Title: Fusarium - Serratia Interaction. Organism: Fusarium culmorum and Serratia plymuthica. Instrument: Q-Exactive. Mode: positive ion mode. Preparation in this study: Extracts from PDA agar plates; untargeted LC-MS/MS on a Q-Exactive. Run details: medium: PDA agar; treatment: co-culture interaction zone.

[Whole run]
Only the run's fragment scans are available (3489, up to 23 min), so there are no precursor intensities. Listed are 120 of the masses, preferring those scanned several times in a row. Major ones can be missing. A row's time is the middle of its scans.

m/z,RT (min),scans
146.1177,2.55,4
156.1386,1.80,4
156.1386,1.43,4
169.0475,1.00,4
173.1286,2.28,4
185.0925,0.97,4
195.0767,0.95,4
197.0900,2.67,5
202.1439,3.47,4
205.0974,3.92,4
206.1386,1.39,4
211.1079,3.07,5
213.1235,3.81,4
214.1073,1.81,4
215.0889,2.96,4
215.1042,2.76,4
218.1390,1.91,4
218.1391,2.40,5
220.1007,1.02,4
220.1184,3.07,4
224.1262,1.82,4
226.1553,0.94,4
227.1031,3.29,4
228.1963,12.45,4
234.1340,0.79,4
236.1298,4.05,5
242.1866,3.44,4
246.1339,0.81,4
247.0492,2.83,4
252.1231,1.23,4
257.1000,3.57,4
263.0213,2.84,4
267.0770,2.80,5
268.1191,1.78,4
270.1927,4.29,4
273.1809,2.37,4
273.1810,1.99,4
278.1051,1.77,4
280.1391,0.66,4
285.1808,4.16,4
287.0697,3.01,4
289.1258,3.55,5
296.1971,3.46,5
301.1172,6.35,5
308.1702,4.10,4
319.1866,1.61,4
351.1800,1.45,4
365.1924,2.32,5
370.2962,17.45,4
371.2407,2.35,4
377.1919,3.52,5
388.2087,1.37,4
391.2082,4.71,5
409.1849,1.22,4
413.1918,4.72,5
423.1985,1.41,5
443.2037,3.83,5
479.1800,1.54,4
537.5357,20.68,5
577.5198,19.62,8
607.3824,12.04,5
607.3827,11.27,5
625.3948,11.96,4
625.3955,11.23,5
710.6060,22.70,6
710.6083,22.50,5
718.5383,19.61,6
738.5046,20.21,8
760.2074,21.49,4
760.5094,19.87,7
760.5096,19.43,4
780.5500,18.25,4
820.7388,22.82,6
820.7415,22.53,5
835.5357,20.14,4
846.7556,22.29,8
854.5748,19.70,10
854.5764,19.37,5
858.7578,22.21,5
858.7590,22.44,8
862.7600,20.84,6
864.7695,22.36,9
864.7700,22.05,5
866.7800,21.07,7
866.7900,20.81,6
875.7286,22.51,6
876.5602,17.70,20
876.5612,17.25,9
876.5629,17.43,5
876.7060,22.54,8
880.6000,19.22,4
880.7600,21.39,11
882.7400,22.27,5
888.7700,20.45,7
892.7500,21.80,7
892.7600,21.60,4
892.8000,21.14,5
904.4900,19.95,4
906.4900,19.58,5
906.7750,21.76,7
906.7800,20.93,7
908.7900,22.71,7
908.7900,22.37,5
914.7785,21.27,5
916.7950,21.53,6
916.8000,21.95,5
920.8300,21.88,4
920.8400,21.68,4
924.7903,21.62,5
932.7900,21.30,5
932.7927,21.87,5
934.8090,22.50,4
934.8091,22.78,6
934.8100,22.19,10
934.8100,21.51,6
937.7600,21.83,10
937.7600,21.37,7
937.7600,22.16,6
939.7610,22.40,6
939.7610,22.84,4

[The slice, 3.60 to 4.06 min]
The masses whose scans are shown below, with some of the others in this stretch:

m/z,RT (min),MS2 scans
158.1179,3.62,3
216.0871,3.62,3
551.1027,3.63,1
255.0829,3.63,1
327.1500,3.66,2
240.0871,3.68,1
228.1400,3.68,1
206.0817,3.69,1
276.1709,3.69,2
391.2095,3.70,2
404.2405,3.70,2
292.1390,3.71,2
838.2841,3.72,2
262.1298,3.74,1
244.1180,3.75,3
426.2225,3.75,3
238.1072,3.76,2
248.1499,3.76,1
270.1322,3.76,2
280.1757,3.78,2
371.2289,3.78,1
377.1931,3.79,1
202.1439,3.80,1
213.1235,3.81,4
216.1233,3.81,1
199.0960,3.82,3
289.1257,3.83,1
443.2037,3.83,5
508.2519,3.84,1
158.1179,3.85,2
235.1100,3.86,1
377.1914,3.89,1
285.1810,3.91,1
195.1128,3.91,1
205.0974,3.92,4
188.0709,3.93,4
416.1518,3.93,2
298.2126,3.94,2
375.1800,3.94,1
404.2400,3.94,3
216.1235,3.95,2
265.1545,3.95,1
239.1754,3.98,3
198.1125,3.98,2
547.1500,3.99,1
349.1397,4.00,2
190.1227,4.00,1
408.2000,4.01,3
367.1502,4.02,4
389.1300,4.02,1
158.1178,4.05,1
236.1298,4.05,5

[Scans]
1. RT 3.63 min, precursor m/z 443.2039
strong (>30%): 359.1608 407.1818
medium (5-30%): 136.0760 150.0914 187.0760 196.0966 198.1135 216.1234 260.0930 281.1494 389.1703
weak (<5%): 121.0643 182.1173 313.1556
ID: Tentative composition C20H31N2O9+.
Peak formulas, by exact mass:
- 407.1818 C20H27N2O7+ (2 H2O lost)
- 389.1703 C20H25N2O6+ (3 H2O lost)
- 359.1608 C19H23N2O5+
- 313.1556 C18H21N2O3+
- 281.1494 C14H21N2O4+
- 216.1234 C10H18NO4+
- 198.1135 C10H16NO3+
- 196.0966 C10H14NO3+
- 187.0760 C12H11O2+
- 182.1173 C10H16NO2+
- 150.0914 C9H12NO+
- 136.0760 C8H10NO+
- 121.0643 C8H9O+

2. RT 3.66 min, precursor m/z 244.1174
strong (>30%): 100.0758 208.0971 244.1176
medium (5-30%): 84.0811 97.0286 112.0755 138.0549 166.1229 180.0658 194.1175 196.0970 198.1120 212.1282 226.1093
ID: The ion is C11H18NO5+.
Peak formulas, by exact mass:
- 244.1176 C11H18NO5+ (precursor)
- 226.1093 C11H16NO4+ (H2O lost)
- 208.0971 C11H14NO3+ (2 H2O lost)
- 198.1120 C10H16NO3+ (CH2O2 lost)
- 196.0970 C10H14NO3+ (CH4O2 lost)
- 180.0658 C9H10NO3+
- 166.1229 C10H16NO+ (CH2O4 lost)
- 138.0549 C7H8NO2+
- 112.0755 C6H10NO+
- 100.0758 C5H10NO+
- 97.0286 C5H5O2+
- 84.0811 C5H10N+
Possible structures for C11H19NO6 [M+H-H2O]+ (probability):
- O=C1CCCCN1CC1(O)OC(CO)C(O)C1O (in silico) (9%)
- O=C1CCCCN1CC1(O)OCC(O)C(O)C1O (in silico) (4%)
- not listed (87%)

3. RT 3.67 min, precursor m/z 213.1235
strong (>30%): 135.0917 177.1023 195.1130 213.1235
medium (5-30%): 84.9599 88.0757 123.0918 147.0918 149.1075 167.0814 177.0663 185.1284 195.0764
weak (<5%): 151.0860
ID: Likely formula C10H16N2O3 ([M+H]+, ion C10H17N2O3+). Class: Diazines.
Peak formulas, by exact mass:
- 213.1235 C10H17N2O3+ (precursor)
- 195.1130 C10H15N2O2+ (H2O lost)
- 185.1284 C9H17N2O2+ (CO lost)
- 177.1023 C10H13N2O+ (2 H2O lost)
- 167.0814 C8H11N2O2+ (C2H6O lost)
- 151.0860 C8H11N2O+ (C2H6O2 lost)
- 149.1075 C9H13N2+ (CH2O2 + H2O lost)
- 147.0918 C9H11N2+
- 135.0917 C8H11N2+ (C2H6O3 lost)
- 123.0918 C7H11N2+ (C3H6O3 lost)
- 88.0757 C4H10NO+
Possible structures for C10H16N2O3 [M+H]+ (probability):
- Cc1cnc(C)c(CC(O)C(O)CO)n1 (in silico) (8%)
- 4-(5,6-dimethylpyrazin-2-yl)butane-1,2,3-triol, Cc1ncc(CC(O)C(O)CO)nc1C (7%)
- Cc1cnc(CC(O)C(O)CO)c(C)n1 (in silico) (4%)
- not listed (81%)

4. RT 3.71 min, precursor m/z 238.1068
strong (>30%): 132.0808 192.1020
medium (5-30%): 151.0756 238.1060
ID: Likely formula C12H15NO4 ([M+H]+, ion C12H16NO4+).
Peak formulas, by exact mass:
- 238.1060 C12H16NO4+ (precursor)
- 192.1020 C11H14NO2+ (CH2O2 lost)
- 151.0756 C9H11O2+ (C3H5NO2 lost)
- 132.0808 C9H10N+
Possible structures for C12H15NO4 [M+H]+ (probability):
- 2-(2-carboxyethylamino)-3-phenylpropanoic acid, O=C(O)CCNC(Cc1ccccc1)C(=O)O (in silico) (22%)
- not listed (78%)

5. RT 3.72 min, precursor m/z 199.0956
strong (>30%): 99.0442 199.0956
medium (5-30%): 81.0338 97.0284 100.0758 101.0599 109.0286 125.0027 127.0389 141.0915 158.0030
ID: The ion is C10H15O4+.
Peak formulas, by exact mass:
- 199.0956 C10H15O4+ (precursor)
- 141.0915 C8H13O2+ (C2H2O2 lost)
- 127.0389 C6H7O3+ (C4H8O lost)
- 109.0286 C6H5O2+ (C4H10O2 lost)
- 101.0599 C5H9O2+ (C5H6O2 lost)
- 99.0442 C5H7O2+
- 97.0284 C5H5O2+
- 81.0338 C5H5O+

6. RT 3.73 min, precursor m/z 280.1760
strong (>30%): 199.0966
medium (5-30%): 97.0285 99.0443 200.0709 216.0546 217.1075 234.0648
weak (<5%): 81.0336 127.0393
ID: Candidate ion formulas, none certain: C12H26NO6+ 0.56. If C12H26NO6+: fragments: 217.1075 C10H17O5+, 199.0966 C10H15O4+, 127.0393 C6H7O3+, 99.0443 C5H7O2+, 97.0285 C5H5O2+, 81.0336 C5H5O+. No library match.

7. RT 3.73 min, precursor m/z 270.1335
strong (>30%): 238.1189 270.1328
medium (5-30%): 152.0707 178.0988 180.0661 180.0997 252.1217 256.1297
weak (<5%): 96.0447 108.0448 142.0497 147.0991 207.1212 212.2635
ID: Tentative composition C11H21NNaO5+. A better scan would help confirm this.
Peak formulas, by exact mass:
- 270.1328 C11H21NNaO5+ (precursor)
- 252.1217 C11H19NNaO4+ (H2O lost)
- 180.0997 C8H15NNaO2+ (C3H6O3 lost)
- 178.0988 C11H14O2+•
- 152.0707 C8H10NO2+
- 142.0497 C6H8NO3+
- 108.0448 C6H6NO+
- 96.0447 C5H6NO+

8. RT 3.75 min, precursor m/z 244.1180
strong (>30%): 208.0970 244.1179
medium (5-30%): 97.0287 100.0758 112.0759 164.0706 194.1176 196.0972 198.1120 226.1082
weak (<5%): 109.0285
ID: The ion is C11H18NO5+.
Peak formulas, by exact mass:
- 244.1179 C11H18NO5+ (precursor)
- 226.1082 C11H16NO4+ (H2O lost)
- 208.0970 C11H14NO3+ (2 H2O lost)
- 198.1120 C10H16NO3+ (CH2O2 lost)
- 196.0972 C10H14NO3+ (CH4O2 lost)
- 164.0706 C9H10NO2+
- 112.0759 C6H10NO+
- 109.0285 C6H5O2+
- 100.0758 C5H10NO+
- 97.0287 C5H5O2+

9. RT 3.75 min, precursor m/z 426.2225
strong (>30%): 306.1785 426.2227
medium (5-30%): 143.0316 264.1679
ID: Likely formula C18H33N3O7 ([M+Na]+, ion C18H33N3NaO7+). Class: Carboxylic acids and derivatives. Another ion of the same compound would help confirm this.
Peak formulas, by exact mass:
- 426.2227 C18H33N3NaO7+ (precursor)
- 306.1785 C14H25N3NaO3+
- 264.1679 C12H23N3NaO2+
- 143.0316 C4H8NaO4+

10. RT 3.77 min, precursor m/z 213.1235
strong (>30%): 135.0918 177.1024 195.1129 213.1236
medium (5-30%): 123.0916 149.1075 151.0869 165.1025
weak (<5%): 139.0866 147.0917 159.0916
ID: Likely formula C10H16N2O3 ([M+H]+, ion C10H17N2O3+).
Peak formulas, by exact mass:
- 213.1236 C10H17N2O3+ (precursor)
- 195.1129 C10H15N2O2+ (H2O lost)
- 177.1024 C10H13N2O+ (2 H2O lost)
- 165.1025 C9H13N2O+ (CH4O2 lost)
- 159.0916 C10H11N2+ (3 H2O lost)
- 151.0869 C8H11N2O+ (C2H6O2 lost)
- 149.1075 C9H13N2+ (CH2O2 + H2O lost)
- 147.0917 C9H11N2+
- 139.0866 C7H11N2O+ (C3H6O2 lost)
- 135.0918 C8H11N2+ (C2H6O3 lost)
- 123.0916 C7H11N2+ (C3H6O3 lost)
Possible structures for C10H16N2O3 [M+H]+ (probability):
- Cc1cnc(C)c(CC(O)C(O)CO)n1 (in silico) (8%)
- 4-(5,6-dimethylpyrazin-2-yl)butane-1,2,3-triol, Cc1ncc(CC(O)C(O)CO)nc1C (7%)
- Cc1cnc(CC(O)C(O)CO)c(C)n1 (in silico) (4%)
- not listed (81%)

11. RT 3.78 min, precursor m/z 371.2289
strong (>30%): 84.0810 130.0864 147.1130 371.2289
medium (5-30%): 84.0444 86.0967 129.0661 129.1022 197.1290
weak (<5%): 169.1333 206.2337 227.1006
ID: Level 3: related to the [M+H]+ ion of PyroGlu-Pro-Lys, NCCCCC(NC(=O)C1CCCN1C(=O)C1CCC(=O)N1)C(=O)O, with +CH4 (+16.0313 Da). Likely C17H30N4O5, observed as [M+H]+. The link is tentative.
Peak formulas, by exact mass:
- 371.2289 C17H31N4O5+ (precursor)
- 197.1290 C10H17N2O2+
- 147.1130 C6H15N2O2+
- 130.0864 C6H12NO2+
- 129.1022 C6H13N2O+
- 86.0967 C5H12N+
- 84.0810 C5H10N+
- 84.0444 C4H6NO+

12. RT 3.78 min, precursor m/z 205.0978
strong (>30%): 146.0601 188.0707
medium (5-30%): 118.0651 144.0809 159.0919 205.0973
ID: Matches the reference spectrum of Tryptophan. Formula C11H12N2O2, ion [M+H]+, structure NC(Cc1c[nH]c2ccccc12)C(=O)O. The isomer O=C(O)CNCc1c[nH]c2ccccc12 fits about as well.
Peak formulas, by exact mass:
- 205.0973 C11H13N2O2+ (precursor)
- 188.0707 C11H10NO2+ (NH3 lost)
- 159.0919 C10H11N2+ (CH2O2 lost)
- 146.0601 C9H8NO+ (C2H5NO lost)
- 144.0809 C10H10N+ (CH3NO2 lost)
- 118.0651 C8H8N+ (C3H5NO2 lost)

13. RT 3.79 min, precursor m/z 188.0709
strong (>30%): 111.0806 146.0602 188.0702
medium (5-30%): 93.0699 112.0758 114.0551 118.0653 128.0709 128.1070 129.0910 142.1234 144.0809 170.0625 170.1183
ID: Comes out with scan 12, and the two masses fit one molecule, C11H12N2O2, as [M+H]+ there and [M+H-NH3]+ here. That would make the ion C11H10NO2+.
Peak formulas, by exact mass:
- 188.0702 C11H10NO2+ (precursor)
- 146.0602 C9H8NO+ (C2H2O lost)
- 144.0809 C10H10N+ (CO2 lost)
- 118.0653 C8H8N+ (C3H2O2 lost)

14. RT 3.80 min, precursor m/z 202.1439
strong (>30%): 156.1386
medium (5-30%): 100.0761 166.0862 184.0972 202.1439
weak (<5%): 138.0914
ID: Likely formula C10H19NO3 ([M+H]+, ion C10H20NO3+). Class: Carboxylic acids and derivatives.
Peak formulas, by exact mass:
- 202.1439 C10H20NO3+ (precursor)
- 156.1386 C9H18NO+ (CH2O2 lost)
- 138.0914 C8H12NO+
- 100.0761 C5H10NO+
Possible structures for C10H19NO3 [M+H]+ (probability):
- CC(=O)C(C)NC(CC(C)C)C(=O)O (in silico) (8%)
- CCC(C)C(NC(C)C(C)=O)C(=O)O (in silico) (7%)
- not listed (85%)

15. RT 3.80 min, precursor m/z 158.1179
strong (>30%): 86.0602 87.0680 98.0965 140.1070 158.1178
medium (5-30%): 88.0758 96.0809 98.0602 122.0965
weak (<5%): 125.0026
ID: The ion is C8H16NO2+.
Peak formulas, by exact mass:
- 158.1178 C8H16NO2+ (precursor)
- 140.1070 C8H14NO+ (H2O lost)
- 122.0965 C8H12N+ (2 H2O lost)
- 98.0965 C6H12N+ (C2H4O2 lost)
- 98.0602 C5H8NO+ (C3H8O lost)
- 96.0809 C6H10N+ (C2H6O2 lost)
- 88.0758 C4H10NO+ (C4H6O lost)
- 86.0602 C4H8NO+ (C4H8O lost)

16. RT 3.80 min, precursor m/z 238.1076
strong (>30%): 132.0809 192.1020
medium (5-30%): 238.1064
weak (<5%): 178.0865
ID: Likely formula C12H15NO4 ([M+H]+, ion C12H16NO4+). Class: Carboxylic acids and derivatives.
Peak formulas, by exact mass:
- 238.1064 C12H16NO4+ (precursor)
- 192.1020 C11H14NO2+ (CH2O2 lost)
- 178.0865 C10H12NO2+ (C2H4O2 lost)
- 132.0809 C9H10N+
Possible structures for C12H15NO4 [M+H]+ (probability):
- 2-(2-carboxyethylamino)-3-phenylpropanoic acid, O=C(O)CCNC(Cc1ccccc1)C(=O)O (in silico) (22%)
- not listed (78%)

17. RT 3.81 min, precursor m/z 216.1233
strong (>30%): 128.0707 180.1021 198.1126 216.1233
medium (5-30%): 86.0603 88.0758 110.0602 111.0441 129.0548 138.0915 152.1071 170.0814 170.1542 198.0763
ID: The ion is C10H18NO4+.
Peak formulas, by exact mass:
- 216.1233 C10H18NO4+ (precursor)
- 198.1126 C10H16NO3+ (H2O lost)
- 180.1021 C10H14NO2+ (2 H2O lost)
- 170.0814 C8H12NO3+ (C2H6O lost)
- 152.1071 C9H14NO+ (CH2O2 + H2O lost)
- 138.0915 C8H12NO+ (C2H6O3 lost)
- 129.0548 C6H9O3+ (C4H9NO lost)
- 128.0707 C6H10NO2+ (C4H8O2 lost)
- 111.0441 C6H7O2+
- 110.0602 C6H8NO+
- 88.0758 C4H10NO+
- 86.0603 C4H8NO+

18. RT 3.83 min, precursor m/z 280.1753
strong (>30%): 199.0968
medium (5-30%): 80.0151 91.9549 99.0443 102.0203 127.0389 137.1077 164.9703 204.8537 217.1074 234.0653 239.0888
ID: Fragments with one fitting formula: 137.1077 C8H13N2+. Candidate ion formulas, none certain: C12H26NO6+ 0.28. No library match.

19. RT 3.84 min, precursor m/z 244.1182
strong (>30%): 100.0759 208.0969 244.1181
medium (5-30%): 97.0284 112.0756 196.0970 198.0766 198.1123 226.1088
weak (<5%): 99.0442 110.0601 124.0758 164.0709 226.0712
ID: The ion is C11H18NO5+. Class: Organooxygen compounds.
Peak formulas, by exact mass:
- 244.1181 C11H18NO5+ (precursor)
- 226.1088 C11H16NO4+ (H2O lost)
- 208.0969 C11H14NO3+ (2 H2O lost)
- 198.1123 C10H16NO3+ (CH2O2 lost)
- 198.0766 C9H12NO4+ (C2H6O lost)
- 196.0970 C10H14NO3+ (CH4O2 lost)
- 164.0709 C9H10NO2+
- 124.0758 C7H10NO+
- 112.0756 C6H10NO+
- 110.0601 C6H8NO+
- 100.0759 C5H10NO+
- 99.0442 C5H7O2+
- 97.0284 C5H5O2+
Possible structures for C11H19NO6 [M+H-H2O]+ (probability):
- O=C1CCCCN1CC1(O)OC(CO)C(O)C1O (in silico) (9%)
- O=C1CCCCN1CC1(O)OCC(O)C(O)C1O (in silico) (4%)
- not listed (87%)

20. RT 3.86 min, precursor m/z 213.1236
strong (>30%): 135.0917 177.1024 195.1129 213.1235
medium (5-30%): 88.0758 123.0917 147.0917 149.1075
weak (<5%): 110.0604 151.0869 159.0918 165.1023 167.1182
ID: Likely formula C10H16N2O3 ([M+H]+, ion C10H17N2O3+).
Peak formulas, by exact mass:
- 213.1235 C10H17N2O3+ (precursor)
- 195.1129 C10H15N2O2+ (H2O lost)
- 177.1024 C10H13N2O+ (2 H2O lost)
- 167.1182 C9H15N2O+ (CH2O2 lost)
- 165.1023 C9H13N2O+ (CH4O2 lost)
- 159.0918 C10H11N2+ (3 H2O lost)
- 151.0869 C8H11N2O+ (C2H6O2 lost)
- 149.1075 C9H13N2+ (CH2O2 + H2O lost)
- 147.0917 C9H11N2+
- 135.0917 C8H11N2+ (C2H6O3 lost)
- 123.0917 C7H11N2+ (C3H6O3 lost)
- 110.0604 C6H8NO+
- 88.0758 C4H10NO+
Possible structures for C10H16N2O3 [M+H]+ (probability):
- Cc1cnc(C)c(CC(O)C(O)CO)n1 (in silico) (8%)
- 4-(5,6-dimethylpyrazin-2-yl)butane-1,2,3-triol, Cc1ncc(CC(O)C(O)CO)nc1C (7%)
- Cc1cnc(CC(O)C(O)CO)c(C)n1 (in silico) (4%)
- not listed (81%)

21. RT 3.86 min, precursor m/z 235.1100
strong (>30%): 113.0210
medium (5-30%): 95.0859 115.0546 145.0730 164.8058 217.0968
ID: Fragments with one fitting formula: 115.0546 C9H7+, 95.0859 C7H11+. No confident formula. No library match.

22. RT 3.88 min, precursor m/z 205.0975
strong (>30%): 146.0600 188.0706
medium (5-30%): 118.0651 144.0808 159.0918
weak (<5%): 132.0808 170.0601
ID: [M+H]+ of Tryptophan (C11H12N2O2); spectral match. NC(Cc1c[nH]c2ccccc12)C(=O)O Alternative with the same formula: O=C(O)CNCc1c[nH]c2ccccc12.
Peak formulas, by exact mass:
- 188.0706 C11H10NO2+ (NH3 lost)
- 170.0601 C11H8NO+ (H2O + NH3 lost)
- 159.0918 C10H11N2+ (CH2O2 lost)
- 146.0600 C9H8NO+ (C2H5NO lost)
- 144.0808 C10H10N+ (CH3NO2 lost)
- 132.0808 C9H10N+ (C2H3NO2 lost)
- 118.0651 C8H8N+ (C3H5NO2 lost)

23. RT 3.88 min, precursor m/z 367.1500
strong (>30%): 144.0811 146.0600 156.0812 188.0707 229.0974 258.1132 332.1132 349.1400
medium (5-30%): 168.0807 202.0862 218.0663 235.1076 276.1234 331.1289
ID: Tentative: 1-beta-D-Glucopyranosyl-L-tryptophan (C17H22N2O7, [M+H]+), NC(Cc1cn(C2OC(CO)C(O)C(O)C2O)c2ccccc12)C(=O)O, or a close isomer.
Peak formulas, by exact mass:
- 332.1132 C17H18NO6+ (H2O + NH3 lost)
- 276.1234 C15H18NO4+ (C2H5NO3 lost)
- 258.1132 C15H16NO3+
- 229.0974 C13H13N2O2+
- 218.0663 C8H12NO6+
- 202.0862 C12H12NO2+
- 188.0707 C11H10NO2+
- 168.0807 C12H10N+
- 156.0812 C11H10N+
- 146.0600 C9H8NO+
- 144.0811 C10H10N+

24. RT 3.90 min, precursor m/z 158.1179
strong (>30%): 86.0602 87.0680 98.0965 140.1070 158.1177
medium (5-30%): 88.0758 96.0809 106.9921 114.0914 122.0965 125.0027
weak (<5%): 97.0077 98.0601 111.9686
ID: Likely formula C8H15NO2 ([M+H]+, ion C8H16NO2+).
Peak formulas, by exact mass:
- 158.1177 C8H16NO2+ (precursor)
- 140.1070 C8H14NO+ (H2O lost)
- 122.0965 C8H12N+ (2 H2O lost)
- 114.0914 C6H12NO+ (C2H4O lost)
- 98.0965 C6H12N+ (C2H4O2 lost)
- 98.0601 C5H8NO+ (C3H8O lost)
- 96.0809 C6H10N+ (C2H6O2 lost)
- 88.0758 C4H10NO+ (C4H6O lost)
- 86.0602 C4H8NO+ (C4H8O lost)

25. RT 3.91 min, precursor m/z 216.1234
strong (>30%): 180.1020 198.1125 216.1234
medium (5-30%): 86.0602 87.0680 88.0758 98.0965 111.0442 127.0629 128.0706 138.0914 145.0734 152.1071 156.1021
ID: The ion is C10H18NO4+.
Peak formulas, by exact mass:
- 216.1234 C10H18NO4+ (precursor)
- 198.1125 C10H16NO3+ (H2O lost)
- 180.1020 C10H14NO2+ (2 H2O lost)
- 156.1021 C8H14NO2+ (C2H4O2 lost)
- 152.1071 C9H14NO+ (CH2O2 + H2O lost)
- 138.0914 C8H12NO+ (C2H6O3 lost)
- 128.0706 C6H10NO2+ (C4H8O2 lost)
- 111.0442 C6H7O2+
- 98.0965 C6H12N+
- 88.0758 C4H10NO+
- 86.0602 C4H8NO+

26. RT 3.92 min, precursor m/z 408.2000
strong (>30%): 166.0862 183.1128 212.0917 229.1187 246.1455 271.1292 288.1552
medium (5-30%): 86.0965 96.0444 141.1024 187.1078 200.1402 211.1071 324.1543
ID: Likely formula C16H29N3O9 ([M+H]+, ion C16H30N3O9+).
Peak formulas, by exact mass:
- 324.1543 C15H22N3O5+
- 288.1552 C12H22N3O5+
- 271.1292 C12H19N2O5+
- 246.1455 C10H20N3O4+
- 229.1187 C10H17N2O4+
- 212.0917 C10H14NO4+
- 211.1071 C10H15N2O3+
- 200.1402 C9H18N3O2+
- 187.1078 C8H15N2O3+
- 183.1128 C9H15N2O2+
- 166.0862 C9H12NO2+
- 141.1024 C7H13N2O+
- 96.0444 C5H6NO+
- 86.0965 C5H12N+
Possible structures for C16H29N3O9 [M+H]+ (probability):
- CC(C)CC(NC(=O)C(N)CC(=O)NC1OC(CO)C(O)C(O)C1O)C(=O)O (in silico) (11%)
- CCC(C)C(NC(=O)C(N)CC(=O)NC1OC(CO)C(O)C(O)C1O)C(=O)O (in silico) (4%)
- not listed (85%)

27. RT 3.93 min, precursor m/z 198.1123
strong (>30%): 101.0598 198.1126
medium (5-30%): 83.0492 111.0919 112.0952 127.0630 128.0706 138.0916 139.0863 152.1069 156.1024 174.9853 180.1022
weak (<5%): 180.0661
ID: The ion is C10H16NO3+.
Peak formulas, by exact mass:
- 198.1126 C10H16NO3+ (precursor)
- 180.1022 C10H14NO2+ (H2O lost)
- 156.1024 C8H14NO2+ (C2H2O lost)
- 152.1069 C9H14NO+ (CH2O2 lost)
- 138.0916 C8H12NO+ (C2H4O2 lost)
- 128.0706 C6H10NO2+ (C4H6O lost)
- 101.0598 C5H9O2+ (C5H7NO lost)
- 83.0492 C5H7O+

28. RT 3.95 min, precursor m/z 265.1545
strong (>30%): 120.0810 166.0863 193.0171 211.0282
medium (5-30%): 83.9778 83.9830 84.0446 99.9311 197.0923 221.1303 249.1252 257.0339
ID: Likely formula C14H20N2O3 ([M+H]+, ion C14H21N2O3+). Class: Carboxylic acids and derivatives.
Peak formulas, by exact mass:
- 249.1252 C13H17N2O3+ (CH4 lost)
- 221.1303 C12H17N2O2+ (C2H4O lost)
- 197.0923 C9H13N2O3+ (C5H8 lost)
- 166.0863 C9H12NO2+ (C5H9NO lost)
- 120.0810 C8H10N+
- 84.0446 C4H6NO+
Possible structures for C14H20N2O3 [M+H]+ (probability):
- 2-(5-aminopentanoylamino)-3-phenylpropanoic acid, NCCCCC(=O)NC(Cc1ccccc1)C(=O)O (11%)
- 2-(butan-2-ylcarbamoylamino)-3-phenylpropanoic acid, CCC(C)NC(=O)NC(Cc1ccccc1)C(=O)O (11%)
- Phenamide, CC(C)(N)CC(=O)NC(Cc1ccccc1)C(=O)O (9%)
- Valylphenylalanine, CC(C)C(N)C(=O)NC(Cc1ccccc1)C(=O)O (4%)
- not listed (65%)

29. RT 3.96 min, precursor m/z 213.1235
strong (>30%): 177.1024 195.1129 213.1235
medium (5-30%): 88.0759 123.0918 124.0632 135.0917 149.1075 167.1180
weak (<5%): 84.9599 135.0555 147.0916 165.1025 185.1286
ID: Likely formula C10H16N2O3 ([M+H]+, ion C10H17N2O3+).
Peak formulas, by exact mass:
- 213.1235 C10H17N2O3+ (precursor)
- 195.1129 C10H15N2O2+ (H2O lost)
- 185.1286 C9H17N2O2+ (CO lost)
- 177.1024 C10H13N2O+ (2 H2O lost)
- 167.1180 C9H15N2O+ (CH2O2 lost)
- 165.1025 C9H13N2O+ (CH4O2 lost)
- 149.1075 C9H13N2+ (CH2O2 + H2O lost)
- 147.0916 C9H11N2+
- 135.0917 C8H11N2+ (C2H6O3 lost)
- 135.0555 C7H7N2O+
- 124.0632 C6H8N2O+•
- 123.0918 C7H11N2+ (C3H6O3 lost)
- 88.0759 C4H10NO+
Possible structures for C10H16N2O3 [M+H]+ (probability):
- Cc1cnc(C)c(CC(O)C(O)CO)n1 (in silico) (8%)
- 4-(5,6-dimethylpyrazin-2-yl)butane-1,2,3-triol, Cc1ncc(CC(O)C(O)CO)nc1C (7%)
- Cc1cnc(CC(O)C(O)CO)c(C)n1 (in silico) (4%)
- not listed (81%)

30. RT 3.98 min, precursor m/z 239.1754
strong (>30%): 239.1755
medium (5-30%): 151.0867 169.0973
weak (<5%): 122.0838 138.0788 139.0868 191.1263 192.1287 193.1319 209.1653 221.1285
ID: Tentative composition C13H23N2O2+.
Peak formulas, by exact mass:
- 239.1755 C13H23N2O2+ (precursor)
- 209.1653 C12H21N2O+ (CH2O lost)
- 169.0973 C8H13N2O2+ (C5H10 lost)
- 151.0867 C8H11N2O+ (C5H12O lost)
- 139.0868 C7H11N2O+

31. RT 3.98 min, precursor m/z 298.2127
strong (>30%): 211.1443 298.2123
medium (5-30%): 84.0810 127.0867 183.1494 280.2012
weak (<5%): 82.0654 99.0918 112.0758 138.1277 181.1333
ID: Tentative composition C15H28N3O3+.
Peak formulas, by exact mass:
- 298.2123 C15H28N3O3+ (precursor)
- 280.2012 C15H26N3O2+ (H2O lost)
- 211.1443 C11H19N2O2+ (C4H9NO lost)
- 183.1494 C10H19N2O+
- 181.1333 C10H17N2O+
- 138.1277 C9H16N+
- 127.0867 C6H11N2O+
- 112.0758 C6H10NO+
- 99.0918 C5H11N2+
- 84.0810 C5H10N+
- 82.0654 C5H8N+

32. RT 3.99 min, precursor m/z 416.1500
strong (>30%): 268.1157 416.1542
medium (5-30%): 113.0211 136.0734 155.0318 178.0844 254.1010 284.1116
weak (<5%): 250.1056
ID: Candidate ion formulas, none certain: C20H27NNaO5S+ 0.08. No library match.

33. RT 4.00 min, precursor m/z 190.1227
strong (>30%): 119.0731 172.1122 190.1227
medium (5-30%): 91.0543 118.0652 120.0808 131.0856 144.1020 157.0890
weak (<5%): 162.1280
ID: The ion is C12H16NO+. Possibly formed in the source.
Peak formulas, by exact mass:
- 190.1227 C12H16NO+ (precursor)
- 172.1122 C12H14N+ (H2O lost)
- 162.1280 C11H16N+ (CO lost)
- 131.0856 C10H11+ (C2H5NO lost)
- 120.0808 C8H10N+ (C4H6O lost)
- 119.0731 C8H9N+•
- 118.0652 C8H8N+ (C4H8O lost)
- 91.0543 C7H7+ (C5H9NO lost)

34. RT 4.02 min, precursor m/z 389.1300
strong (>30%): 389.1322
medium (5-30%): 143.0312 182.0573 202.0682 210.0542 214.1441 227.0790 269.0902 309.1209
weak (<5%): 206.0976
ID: Comes out with scan 23, and the two masses fit one molecule, C17H22N2O7, as [M+H]+ there and [M+Na]+ here. That would make the ion C17H22N2NaO7+.
Peak formulas, by exact mass:
- 389.1322 C17H22N2NaO7+ (precursor)
- 309.1209 C16H18N2NaO3+ (CH4O4 lost)
- 269.0902 C13H14N2NaO3+
- 227.0790 C11H12N2NaO2+
- 214.1441 C11H20NO3+
- 206.0976 C15H12N+
- 202.0682 C6H13NNaO5+
- 182.0573 C10H9NNaO+
Possible structures for C17H22N2O7 [M+Na]+ (probability):
- O=CC(NC(Cc1c[nH]c2ccccc12)C(=O)O)C(O)C(O)C(O)CO (in silico) (20%)
- O=C(O)C(Cc1c[nH]c2ccccc12)NCC(=O)C(O)C(O)C(O)CO (7%)
- not listed (73%)

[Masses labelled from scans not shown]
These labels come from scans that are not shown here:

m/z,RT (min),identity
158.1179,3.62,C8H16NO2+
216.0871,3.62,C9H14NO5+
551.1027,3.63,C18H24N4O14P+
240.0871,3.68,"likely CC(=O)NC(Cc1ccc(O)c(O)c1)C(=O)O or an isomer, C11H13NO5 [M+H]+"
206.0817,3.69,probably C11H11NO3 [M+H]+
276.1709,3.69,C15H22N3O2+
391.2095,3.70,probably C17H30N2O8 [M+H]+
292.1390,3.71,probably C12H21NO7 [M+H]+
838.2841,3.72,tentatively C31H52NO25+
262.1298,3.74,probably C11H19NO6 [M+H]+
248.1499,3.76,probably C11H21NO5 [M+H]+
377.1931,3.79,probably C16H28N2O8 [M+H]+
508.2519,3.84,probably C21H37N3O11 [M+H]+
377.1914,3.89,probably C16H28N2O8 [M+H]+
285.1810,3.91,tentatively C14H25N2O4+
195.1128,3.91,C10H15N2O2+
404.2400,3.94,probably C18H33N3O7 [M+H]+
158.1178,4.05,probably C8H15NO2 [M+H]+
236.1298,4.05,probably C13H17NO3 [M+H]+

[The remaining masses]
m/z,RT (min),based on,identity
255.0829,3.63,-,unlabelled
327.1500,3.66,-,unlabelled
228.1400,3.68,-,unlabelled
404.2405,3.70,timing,probably [M+H]+ of the molecule that gives 426.2225 (C18H33N3O7)
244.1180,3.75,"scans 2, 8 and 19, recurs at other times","C11H18NO5+ (perhaps background, or a peak's tail)"
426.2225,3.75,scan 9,probably C18H33N3O7 [M+Na]+
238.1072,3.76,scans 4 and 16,probably C12H15NO4 [M+H]+
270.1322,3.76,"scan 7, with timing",probably [M+Na]+ of the molecule that gives 248.1499 (C11H21NO5)
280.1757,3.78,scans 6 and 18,unlabelled
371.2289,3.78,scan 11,probably C17H30N4O5 [M+H]+
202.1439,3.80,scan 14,probably C10H19NO3 [M+H]+
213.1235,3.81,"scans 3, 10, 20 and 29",probably C10H16N2O3 [M+H]+
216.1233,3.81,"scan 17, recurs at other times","C10H18NO4+ (perhaps background, or a peak's tail)"
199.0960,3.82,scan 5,C10H15O4+
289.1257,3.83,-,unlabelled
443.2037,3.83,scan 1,tentatively C20H31N2O9+
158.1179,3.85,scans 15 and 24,probably C8H15NO2 [M+H]+
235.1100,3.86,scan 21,unlabelled
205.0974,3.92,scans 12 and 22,"putatively Tryptophan or an isomer, C11H12N2O2 [M+H]+"
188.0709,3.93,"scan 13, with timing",probably [M+H-NH3]+ of the molecule that gives 205.0974 (putatively Tryptophan or an isomer)
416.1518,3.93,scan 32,unlabelled
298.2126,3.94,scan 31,tentatively C15H28N3O3+
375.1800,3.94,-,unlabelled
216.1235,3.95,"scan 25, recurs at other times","C10H18NO4+ (perhaps background, or a peak's tail)"
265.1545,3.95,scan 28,probably C14H20N2O3 [M+H]+
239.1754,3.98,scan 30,tentatively C13H23N2O2+
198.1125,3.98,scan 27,C10H16NO3+
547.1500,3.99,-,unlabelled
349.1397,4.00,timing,probably [M+H-H2O]+ of the molecule that gives 367.1502 (tentatively 1-beta-D-Glucopyranosyl-L-tryptophan or an isomer)
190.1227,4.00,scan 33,C12H16NO+
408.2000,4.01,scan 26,probably C16H29N3O9 [M+H]+
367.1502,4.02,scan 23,"tentatively 1-beta-D-Glucopyranosyl-L-tryptophan or an isomer, C17H22N2O7 [M+H]+"
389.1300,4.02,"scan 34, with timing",probably [M+Na]+ of the molecule that gives 367.1502 (tentatively 1-beta-D-Glucopyranosyl-L-tryptophan or an isomer)

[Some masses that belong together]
- At 3.75 min, 2 masses probably come from one molecule, C18H33N3O7: 426.2225 [M+Na]+ and 404.2405 [M+H]+.
- At 3.76 min, 2 masses probably come from one molecule, C11H21NO5: 248.1499 [M+H]+ and 270.1322 [M+Na]+.
- At 3.92 min, 2 masses probably come from one molecule, putatively Tryptophan or an isomer (C11H12N2O2): 205.0974 [M+H]+ and 188.0709 [M+H-NH3]+.
- At 4.02 min, 3 masses probably come from one molecule, tentatively 1-beta-D-Glucopyranosyl-L-tryptophan or an isomer (C17H22N2O7): 367.1502 [M+H]+, 389.1300 [M+Na]+ and 349.1397 [M+H-H2O]+.